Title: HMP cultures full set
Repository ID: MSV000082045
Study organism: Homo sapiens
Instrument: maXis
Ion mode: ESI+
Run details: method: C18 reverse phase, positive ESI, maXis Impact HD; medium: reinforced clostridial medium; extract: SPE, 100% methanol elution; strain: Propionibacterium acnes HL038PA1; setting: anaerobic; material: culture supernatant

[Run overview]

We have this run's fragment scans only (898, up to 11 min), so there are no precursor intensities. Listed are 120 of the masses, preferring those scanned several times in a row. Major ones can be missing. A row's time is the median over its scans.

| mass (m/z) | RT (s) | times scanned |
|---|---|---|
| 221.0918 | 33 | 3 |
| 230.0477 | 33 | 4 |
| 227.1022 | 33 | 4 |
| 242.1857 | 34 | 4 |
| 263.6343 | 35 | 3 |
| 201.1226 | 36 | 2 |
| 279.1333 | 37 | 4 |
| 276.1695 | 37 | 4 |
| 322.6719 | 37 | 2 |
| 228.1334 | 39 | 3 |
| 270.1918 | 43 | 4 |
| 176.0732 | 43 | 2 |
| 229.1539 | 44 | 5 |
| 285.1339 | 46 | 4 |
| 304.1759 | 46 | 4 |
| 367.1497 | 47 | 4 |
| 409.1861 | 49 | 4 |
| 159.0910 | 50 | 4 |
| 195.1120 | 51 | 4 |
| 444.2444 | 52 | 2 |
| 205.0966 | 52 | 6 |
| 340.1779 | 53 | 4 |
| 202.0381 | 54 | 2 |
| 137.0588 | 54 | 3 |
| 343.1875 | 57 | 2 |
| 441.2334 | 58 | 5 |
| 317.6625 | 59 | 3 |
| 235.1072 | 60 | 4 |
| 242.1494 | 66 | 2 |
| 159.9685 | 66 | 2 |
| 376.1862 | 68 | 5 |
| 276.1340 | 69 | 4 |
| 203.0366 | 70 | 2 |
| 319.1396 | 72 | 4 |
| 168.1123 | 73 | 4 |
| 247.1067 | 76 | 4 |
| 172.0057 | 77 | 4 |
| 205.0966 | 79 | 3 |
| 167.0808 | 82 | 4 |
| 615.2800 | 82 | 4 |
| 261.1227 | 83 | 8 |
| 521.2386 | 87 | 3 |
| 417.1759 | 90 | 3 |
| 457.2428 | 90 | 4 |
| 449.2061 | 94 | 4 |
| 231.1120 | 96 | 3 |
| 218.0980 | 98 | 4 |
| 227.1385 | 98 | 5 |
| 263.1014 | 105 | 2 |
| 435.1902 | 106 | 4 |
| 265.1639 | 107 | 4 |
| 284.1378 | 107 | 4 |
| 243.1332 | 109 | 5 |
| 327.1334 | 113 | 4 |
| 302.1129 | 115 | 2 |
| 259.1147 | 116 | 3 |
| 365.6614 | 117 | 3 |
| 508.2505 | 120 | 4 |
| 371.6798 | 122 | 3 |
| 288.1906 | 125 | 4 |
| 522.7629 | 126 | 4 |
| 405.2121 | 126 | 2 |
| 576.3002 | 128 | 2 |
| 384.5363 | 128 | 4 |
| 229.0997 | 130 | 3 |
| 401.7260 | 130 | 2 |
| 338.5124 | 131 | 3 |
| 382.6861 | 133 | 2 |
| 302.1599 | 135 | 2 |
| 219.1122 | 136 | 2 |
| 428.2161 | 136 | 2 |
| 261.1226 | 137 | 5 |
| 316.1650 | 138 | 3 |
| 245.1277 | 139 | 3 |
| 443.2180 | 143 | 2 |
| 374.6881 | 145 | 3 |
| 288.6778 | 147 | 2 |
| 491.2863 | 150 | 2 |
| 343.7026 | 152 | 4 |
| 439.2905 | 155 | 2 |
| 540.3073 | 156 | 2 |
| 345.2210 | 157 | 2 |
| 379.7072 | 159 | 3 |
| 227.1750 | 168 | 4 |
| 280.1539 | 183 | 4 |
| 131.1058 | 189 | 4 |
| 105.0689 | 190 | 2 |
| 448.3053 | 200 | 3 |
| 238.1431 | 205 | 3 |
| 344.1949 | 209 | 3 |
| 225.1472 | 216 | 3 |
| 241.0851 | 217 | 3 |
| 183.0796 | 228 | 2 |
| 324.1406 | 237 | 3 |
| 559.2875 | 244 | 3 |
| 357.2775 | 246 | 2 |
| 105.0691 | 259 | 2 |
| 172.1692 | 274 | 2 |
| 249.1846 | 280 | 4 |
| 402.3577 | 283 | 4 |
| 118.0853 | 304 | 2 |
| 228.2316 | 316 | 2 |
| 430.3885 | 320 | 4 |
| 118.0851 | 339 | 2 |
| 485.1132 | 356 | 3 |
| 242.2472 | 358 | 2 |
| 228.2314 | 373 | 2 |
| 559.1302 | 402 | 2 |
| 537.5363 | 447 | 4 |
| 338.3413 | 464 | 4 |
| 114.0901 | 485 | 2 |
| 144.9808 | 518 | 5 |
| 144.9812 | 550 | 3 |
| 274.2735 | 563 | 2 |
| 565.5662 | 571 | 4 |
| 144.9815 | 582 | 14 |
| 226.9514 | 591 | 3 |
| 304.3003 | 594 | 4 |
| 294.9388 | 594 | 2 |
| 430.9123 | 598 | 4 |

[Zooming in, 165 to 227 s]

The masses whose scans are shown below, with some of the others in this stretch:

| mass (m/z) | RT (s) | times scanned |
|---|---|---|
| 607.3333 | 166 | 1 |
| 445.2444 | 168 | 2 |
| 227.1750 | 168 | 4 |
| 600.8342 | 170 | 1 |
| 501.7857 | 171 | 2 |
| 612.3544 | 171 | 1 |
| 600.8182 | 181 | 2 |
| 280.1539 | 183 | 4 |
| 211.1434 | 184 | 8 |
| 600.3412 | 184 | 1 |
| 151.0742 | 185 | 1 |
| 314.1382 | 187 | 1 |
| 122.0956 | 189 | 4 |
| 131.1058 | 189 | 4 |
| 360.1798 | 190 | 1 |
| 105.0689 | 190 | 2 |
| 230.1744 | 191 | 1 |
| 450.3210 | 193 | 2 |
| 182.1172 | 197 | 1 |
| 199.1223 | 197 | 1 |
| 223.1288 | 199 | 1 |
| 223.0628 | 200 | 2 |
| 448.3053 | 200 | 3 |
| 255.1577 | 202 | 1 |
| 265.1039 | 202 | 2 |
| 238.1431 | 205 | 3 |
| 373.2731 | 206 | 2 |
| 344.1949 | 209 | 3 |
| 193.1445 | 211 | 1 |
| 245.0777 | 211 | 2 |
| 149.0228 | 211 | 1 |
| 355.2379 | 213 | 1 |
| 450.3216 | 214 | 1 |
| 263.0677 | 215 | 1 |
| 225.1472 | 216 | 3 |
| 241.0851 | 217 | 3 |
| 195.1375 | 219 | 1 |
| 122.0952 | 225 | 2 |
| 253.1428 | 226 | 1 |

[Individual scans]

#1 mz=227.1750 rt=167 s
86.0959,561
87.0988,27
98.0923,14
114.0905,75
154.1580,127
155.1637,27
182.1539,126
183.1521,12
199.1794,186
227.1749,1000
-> [M+H]+ of C12H22N2O2; a weak lead is Cyclo(L-leucyl-leucyl), CC(C)CC1NC(=O)C(CC(C)C)NC1=O or something close to it. Likely class: Carboxylic acids and derivatives.
Peak assignments: m/z 227.1749 precursor | m/z 199.1794 C11H23N2O+ (loss of CO) | m/z 182.1539 C11H20NO+ (loss of CH3NO) | m/z 154.1580 C10H20N+ (loss of C2H3NO2) | m/z 114.0905 C6H12NO+ | m/z 86.0959 C5H12N+

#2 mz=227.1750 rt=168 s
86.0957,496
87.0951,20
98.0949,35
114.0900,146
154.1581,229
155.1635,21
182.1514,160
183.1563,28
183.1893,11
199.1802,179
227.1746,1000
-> [M+H]+ of C12H22N2O2; a weak lead is Cyclo(L-leucyl-leucyl), CC(C)CC1NC(=O)C(CC(C)C)NC1=O or something close to it.
Peak assignments: m/z 227.1746 precursor | m/z 199.1802 C11H23N2O+ (loss of CO) | m/z 154.1581 C10H20N+ (loss of C2H3NO2) | m/z 114.0900 C6H12NO+ | m/z 98.0949 C6H12N+ | m/z 86.0957 C5H12N+

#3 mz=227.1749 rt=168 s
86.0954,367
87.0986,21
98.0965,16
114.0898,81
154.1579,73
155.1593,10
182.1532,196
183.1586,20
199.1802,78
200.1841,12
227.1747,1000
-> [M+H]+ of C12H22N2O2; a weak lead is Cyclo(L-leucyl-leucyl), CC(C)CC1NC(=O)C(CC(C)C)NC1=O or something close to it. Likely class: Carboxylic acids and derivatives.
Peak assignments: m/z 227.1747 precursor | m/z 199.1802 C11H23N2O+ (loss of CO) | m/z 182.1532 C11H20NO+ (loss of CH3NO) | m/z 154.1579 C10H20N+ (loss of C2H3NO2) | m/z 114.0898 C6H12NO+ | m/z 98.0965 C6H12N+ | m/z 86.0954 C5H12N+

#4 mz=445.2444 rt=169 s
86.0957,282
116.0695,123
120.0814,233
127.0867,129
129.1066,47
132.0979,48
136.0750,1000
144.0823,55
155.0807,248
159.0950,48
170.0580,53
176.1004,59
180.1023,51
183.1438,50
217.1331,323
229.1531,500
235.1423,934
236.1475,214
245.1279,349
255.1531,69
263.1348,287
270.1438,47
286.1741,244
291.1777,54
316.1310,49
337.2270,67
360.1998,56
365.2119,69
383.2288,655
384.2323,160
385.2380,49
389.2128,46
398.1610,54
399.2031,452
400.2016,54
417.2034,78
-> Losses from the precursor: C2H6O to 399.2031. Small ions: 120.0814 C8H10N+, 116.0695 C5H10NO2+, 86.0957 C5H12N+. Candidate ion formulas, none certain: C23H33N4O5+ 0.14.

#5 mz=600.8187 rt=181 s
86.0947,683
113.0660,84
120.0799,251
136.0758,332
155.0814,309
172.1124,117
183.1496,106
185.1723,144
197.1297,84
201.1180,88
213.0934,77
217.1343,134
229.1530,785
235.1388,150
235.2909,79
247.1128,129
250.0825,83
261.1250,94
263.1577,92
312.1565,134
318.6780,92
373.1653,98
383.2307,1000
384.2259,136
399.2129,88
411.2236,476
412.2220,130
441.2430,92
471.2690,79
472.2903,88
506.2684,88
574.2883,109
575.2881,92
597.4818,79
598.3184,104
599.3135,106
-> Small ions: 172.1124 C12H14N+, 120.0799 C8H10N+.

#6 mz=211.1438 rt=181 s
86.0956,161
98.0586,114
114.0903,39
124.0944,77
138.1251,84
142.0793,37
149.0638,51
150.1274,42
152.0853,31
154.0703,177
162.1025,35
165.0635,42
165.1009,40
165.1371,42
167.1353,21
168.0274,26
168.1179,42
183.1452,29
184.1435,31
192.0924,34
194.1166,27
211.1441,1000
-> Ion formula C11H19N2O2+; adduct and structure open.

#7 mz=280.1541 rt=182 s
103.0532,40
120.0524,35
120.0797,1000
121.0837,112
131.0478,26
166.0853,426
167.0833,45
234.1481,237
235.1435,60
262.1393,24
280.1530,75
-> Ion formula C15H22NO4+; adduct and structure open.
Peak assignments: m/z 280.1530 precursor | m/z 234.1481 C14H20NO2+ (loss of CH2O2) | m/z 166.0853 C9H12NO2+ | m/z 120.0797 C8H10N+ | m/z 103.0532 C8H7+

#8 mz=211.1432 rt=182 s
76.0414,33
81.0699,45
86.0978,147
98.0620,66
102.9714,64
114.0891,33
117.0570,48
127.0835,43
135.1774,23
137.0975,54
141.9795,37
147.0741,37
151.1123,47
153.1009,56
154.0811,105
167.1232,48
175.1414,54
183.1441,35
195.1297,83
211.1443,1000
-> Likely formula C11H18N2O2 ([M+H]+, ion C11H19N2O2+).

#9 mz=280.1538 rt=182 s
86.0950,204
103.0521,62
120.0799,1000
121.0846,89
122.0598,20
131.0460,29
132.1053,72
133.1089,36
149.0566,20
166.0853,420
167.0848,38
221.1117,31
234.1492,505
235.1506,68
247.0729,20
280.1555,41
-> Ion formula C15H22NO4+; adduct and structure open.
Peak assignments: m/z 280.1555 precursor | m/z 234.1492 C14H20NO2+ (loss of CH2O2) | m/z 166.0853 C9H12NO2+ | m/z 120.0799 C8H10N+ | m/z 86.0950 C5H12N+

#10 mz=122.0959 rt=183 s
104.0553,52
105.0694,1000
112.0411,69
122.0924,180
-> Ion formula C8H12N+; adduct and structure open.
Peak assignments: m/z 105.0694 C8H9+ (loss of NH3)

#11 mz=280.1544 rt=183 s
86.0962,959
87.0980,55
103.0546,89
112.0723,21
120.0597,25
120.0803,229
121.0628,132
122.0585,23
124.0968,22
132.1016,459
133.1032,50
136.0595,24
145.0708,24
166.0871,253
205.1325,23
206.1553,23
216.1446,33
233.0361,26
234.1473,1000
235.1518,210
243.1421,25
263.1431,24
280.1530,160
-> Ion formula C15H22NO4+; adduct and structure open. Likely class: Carboxylic acids and derivatives.
Peak assignments: m/z 280.1530 precursor | m/z 234.1473 C14H20NO2+ (loss of CH2O2) | m/z 132.1016 C6H14NO2+ | m/z 120.0803 C8H10N+ | m/z 103.0546 C8H7+ | m/z 86.0962 C5H12N+

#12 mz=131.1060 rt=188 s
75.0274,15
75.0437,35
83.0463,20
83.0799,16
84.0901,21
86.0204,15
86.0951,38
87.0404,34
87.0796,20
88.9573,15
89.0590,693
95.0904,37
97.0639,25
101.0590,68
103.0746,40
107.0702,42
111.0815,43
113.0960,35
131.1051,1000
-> Likely formula C7H14O2 ([M+H]+, ion C7H15O2+).
Peak assignments: m/z 131.1051 precursor | m/z 113.0960 C7H13O+ (loss of H2O) | m/z 103.0746 C5H11O2+ (loss of C2H4) | m/z 101.0590 C5H9O2+ (loss of C2H6) | m/z 75.0437 C3H7O2+ (loss of C4H8)
Structure candidates for C7H14O2 [M+H]+, most likely first: 2-methylhexanoic acid, CCCCC(C)C(=O)O, p=27% | Heptanoate, CCCCCCC(=O)O, p=18% | Methyl hexanoate, CCCCCC(=O)OC, p=13% | 5-methylhexanoic acid, CC(C)CCCC(=O)O, p=8% | CCCC(C)CC(=O)O, p=8% | something else, p=26%

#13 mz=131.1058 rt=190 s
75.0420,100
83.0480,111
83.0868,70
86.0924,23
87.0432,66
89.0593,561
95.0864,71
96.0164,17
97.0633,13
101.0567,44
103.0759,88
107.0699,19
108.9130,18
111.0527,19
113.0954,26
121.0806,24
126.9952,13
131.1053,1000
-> Likely formula C7H14O2 ([M+H]+, ion C7H15O2+). Likely class: Fatty Acyls.
Peak assignments: m/z 131.1053 precursor | m/z 113.0954 C7H13O+ (loss of H2O) | m/z 103.0759 C5H11O2+ (loss of C2H4) | m/z 95.0864 C7H11+ (loss of 2 H2O) | m/z 87.0432 C4H7O2+ (loss of C3H8) | m/z 83.0480 C5H7O+
Structure candidates for C7H14O2 [M+H]+, most likely first: Heptanoate, CCCCCCC(=O)O, p=35% | 2-methylhexanoic acid, CCCCC(C)C(=O)O, p=5% | 5-methylhexanoic acid, CC(C)CCCC(=O)O, p=5% | CCCC(C)CC(=O)O, p=5% | Methyl hexanoate, CCCCCC(=O)OC, p=3% | something else, p=47%

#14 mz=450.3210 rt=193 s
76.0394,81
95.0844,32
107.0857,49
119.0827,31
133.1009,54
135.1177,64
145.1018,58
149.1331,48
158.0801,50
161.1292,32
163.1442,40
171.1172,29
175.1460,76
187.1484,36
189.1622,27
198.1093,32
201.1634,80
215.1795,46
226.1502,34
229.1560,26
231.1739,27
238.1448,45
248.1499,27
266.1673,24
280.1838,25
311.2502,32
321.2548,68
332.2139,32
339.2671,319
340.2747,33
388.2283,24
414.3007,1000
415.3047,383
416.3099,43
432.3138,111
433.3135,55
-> Tentative: Glycoursodeoxycholic acid (C26H43NO5, [M+H]+), CC(CCC(=O)NCC(=O)O)C1CCC2C3C(O)CC4CC(O)CCC4(C)C3CCC12C, or a close isomer. Ambiguous: Glycohyodeoxycholic acid (CC(CCC(=O)NCC(=O)O)C1CCC2C3CC(O)C4CC(O)CCC4(C)C3CCC12C) fits too.
Peak assignments: m/z 414.3007 C26H40NO3+ (loss of 2 H2O) | m/z 339.2671 C24H35O+ | m/z 321.2548 C24H33+ | m/z 238.1448 C13H20NO3+ | m/z 215.1795 C16H23+ | m/z 201.1634 C15H21+ | m/z 189.1622 C14H21+ | m/z 187.1484 C14H19+ | m/z 158.0801 C7H12NO3+

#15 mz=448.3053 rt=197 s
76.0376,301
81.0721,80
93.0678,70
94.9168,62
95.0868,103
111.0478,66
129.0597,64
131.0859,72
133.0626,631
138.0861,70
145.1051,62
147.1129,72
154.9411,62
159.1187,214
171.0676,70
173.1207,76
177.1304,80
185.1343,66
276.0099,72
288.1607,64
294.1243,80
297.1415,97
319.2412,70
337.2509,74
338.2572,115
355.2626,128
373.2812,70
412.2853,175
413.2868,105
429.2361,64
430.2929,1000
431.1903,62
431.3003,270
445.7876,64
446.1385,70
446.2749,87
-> Ion formula C26H42NO5+; adduct and structure open.
Peak assignments: m/z 431.3003 C26H41NO4+• | m/z 430.2929 C26H40NO4+ (loss of H2O) | m/z 412.2853 C26H38NO3+ (loss of 2 H2O) | m/z 355.2626 C24H35O2+ (loss of C2H7NO3) | m/z 338.2572 C24H34O+• | m/z 337.2509 C24H33O+ | m/z 319.2412 C24H31+ | m/z 288.1607 C17H22NO3+ | m/z 131.0859 C10H11+
Structure candidates for C26H41NO5 [M+H]+, most likely first: 7-oxo-glycolithocholate, CC(CCC(=O)NCC(=O)O)C1CCC2C3C(=O)CC4CC(O)CCC4(C)C3CCC12C, p=10% | something else, p=90%

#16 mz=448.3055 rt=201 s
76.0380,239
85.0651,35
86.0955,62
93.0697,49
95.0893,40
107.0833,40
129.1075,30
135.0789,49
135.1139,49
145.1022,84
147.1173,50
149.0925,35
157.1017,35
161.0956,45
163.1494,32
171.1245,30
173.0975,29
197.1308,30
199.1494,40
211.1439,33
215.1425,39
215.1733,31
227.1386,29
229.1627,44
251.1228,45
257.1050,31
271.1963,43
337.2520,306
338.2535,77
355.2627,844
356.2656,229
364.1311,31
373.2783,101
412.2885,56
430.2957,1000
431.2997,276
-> Likely formula C26H41NO5 ([M+H]+, ion C26H42NO5+).
Peak assignments: m/z 430.2957 C26H40NO4+ (loss of H2O) | m/z 355.2627 C24H35O2+ (loss of C2H7NO3) | m/z 337.2520 C24H33O+ | m/z 161.0956 C11H13O+ | m/z 147.1173 C11H15+ | m/z 135.0789 C9H11O+ | m/z 93.0697 C7H9+ | m/z 86.0955 C5H12N+ | m/z 76.0380 C2H6NO2+
Structure candidates for C26H41NO5 [M+H]+, most likely first: 7-oxo-glycolithocholate, CC(CCC(=O)NCC(=O)O)C1CCC2C3C(=O)CC4CC(O)CCC4(C)C3CCC12C, p=13% | CC(CCC(=O)NCC(=O)O)C1CCC2C3CC(=O)C4CC(O)CCC4(C)C3CCC12C (in silico), p=4% | something else, p=83%

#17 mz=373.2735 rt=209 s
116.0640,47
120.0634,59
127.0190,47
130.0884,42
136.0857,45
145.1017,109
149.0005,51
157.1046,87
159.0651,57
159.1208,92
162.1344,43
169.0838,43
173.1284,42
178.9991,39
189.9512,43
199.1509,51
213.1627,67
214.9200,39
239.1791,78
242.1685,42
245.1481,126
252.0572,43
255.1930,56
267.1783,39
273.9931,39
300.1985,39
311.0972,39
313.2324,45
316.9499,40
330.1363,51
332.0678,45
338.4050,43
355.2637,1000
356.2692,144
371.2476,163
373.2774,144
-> Ion formula C24H37O3+; adduct and structure open.
Peak assignments: m/z 355.2637 C24H35O2+ (loss of H2O) | m/z 255.1930 C15H27O3+ | m/z 239.1791 C18H23+ | m/z 213.1627 C16H21+ | m/z 145.1017 C11H13+

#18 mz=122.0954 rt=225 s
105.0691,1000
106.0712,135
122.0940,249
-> Ion formula C8H12N+; adduct and structure open.
Peak assignments: m/z 105.0691 C8H9+ (loss of NH3)

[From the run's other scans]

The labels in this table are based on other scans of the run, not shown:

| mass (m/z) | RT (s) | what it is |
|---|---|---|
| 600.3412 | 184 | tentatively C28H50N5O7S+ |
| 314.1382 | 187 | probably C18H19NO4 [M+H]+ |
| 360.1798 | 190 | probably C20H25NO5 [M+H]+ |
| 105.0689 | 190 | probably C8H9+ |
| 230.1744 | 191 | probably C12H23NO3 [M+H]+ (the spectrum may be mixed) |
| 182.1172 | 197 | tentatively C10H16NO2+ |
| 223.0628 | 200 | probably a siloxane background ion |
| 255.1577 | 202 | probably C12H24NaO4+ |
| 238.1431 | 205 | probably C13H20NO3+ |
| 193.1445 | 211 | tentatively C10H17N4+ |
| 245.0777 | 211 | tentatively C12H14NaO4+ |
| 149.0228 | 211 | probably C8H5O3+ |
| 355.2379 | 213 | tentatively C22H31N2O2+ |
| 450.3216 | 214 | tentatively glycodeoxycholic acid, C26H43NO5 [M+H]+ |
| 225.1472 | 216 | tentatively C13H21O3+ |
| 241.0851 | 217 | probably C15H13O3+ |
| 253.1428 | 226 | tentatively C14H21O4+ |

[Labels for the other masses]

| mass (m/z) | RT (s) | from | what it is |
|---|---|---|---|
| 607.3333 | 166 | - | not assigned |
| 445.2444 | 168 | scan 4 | not assigned |
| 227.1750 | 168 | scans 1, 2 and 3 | tentatively Cyclo(L-leucyl-leucyl) or an isomer, C12H22N2O2 [M+H]+ |
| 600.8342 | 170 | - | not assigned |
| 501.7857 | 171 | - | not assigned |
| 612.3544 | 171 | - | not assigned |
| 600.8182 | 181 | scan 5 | not assigned |
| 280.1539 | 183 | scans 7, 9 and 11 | C15H22NO4+ |
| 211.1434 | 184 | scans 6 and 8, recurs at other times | probably C11H18N2O2 [M+H]+ (perhaps background, or a peak's tail) |
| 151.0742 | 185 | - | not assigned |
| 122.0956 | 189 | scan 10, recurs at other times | C8H12N+ (perhaps background, or a peak's tail) |
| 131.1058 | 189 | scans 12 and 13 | probably C7H14O2 [M+H]+ |
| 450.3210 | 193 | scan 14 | tentatively Glycoursodeoxycholic acid or an isomer, C26H43NO5 [M+H]+ |
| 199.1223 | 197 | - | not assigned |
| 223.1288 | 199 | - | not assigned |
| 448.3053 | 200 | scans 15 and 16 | probably C26H41NO5 [M+H]+ |
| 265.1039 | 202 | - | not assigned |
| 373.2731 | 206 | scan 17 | C24H37O3+ |
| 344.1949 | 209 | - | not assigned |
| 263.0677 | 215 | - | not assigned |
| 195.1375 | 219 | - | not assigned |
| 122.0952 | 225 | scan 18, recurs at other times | C8H12N+ (perhaps background, or a peak's tail) |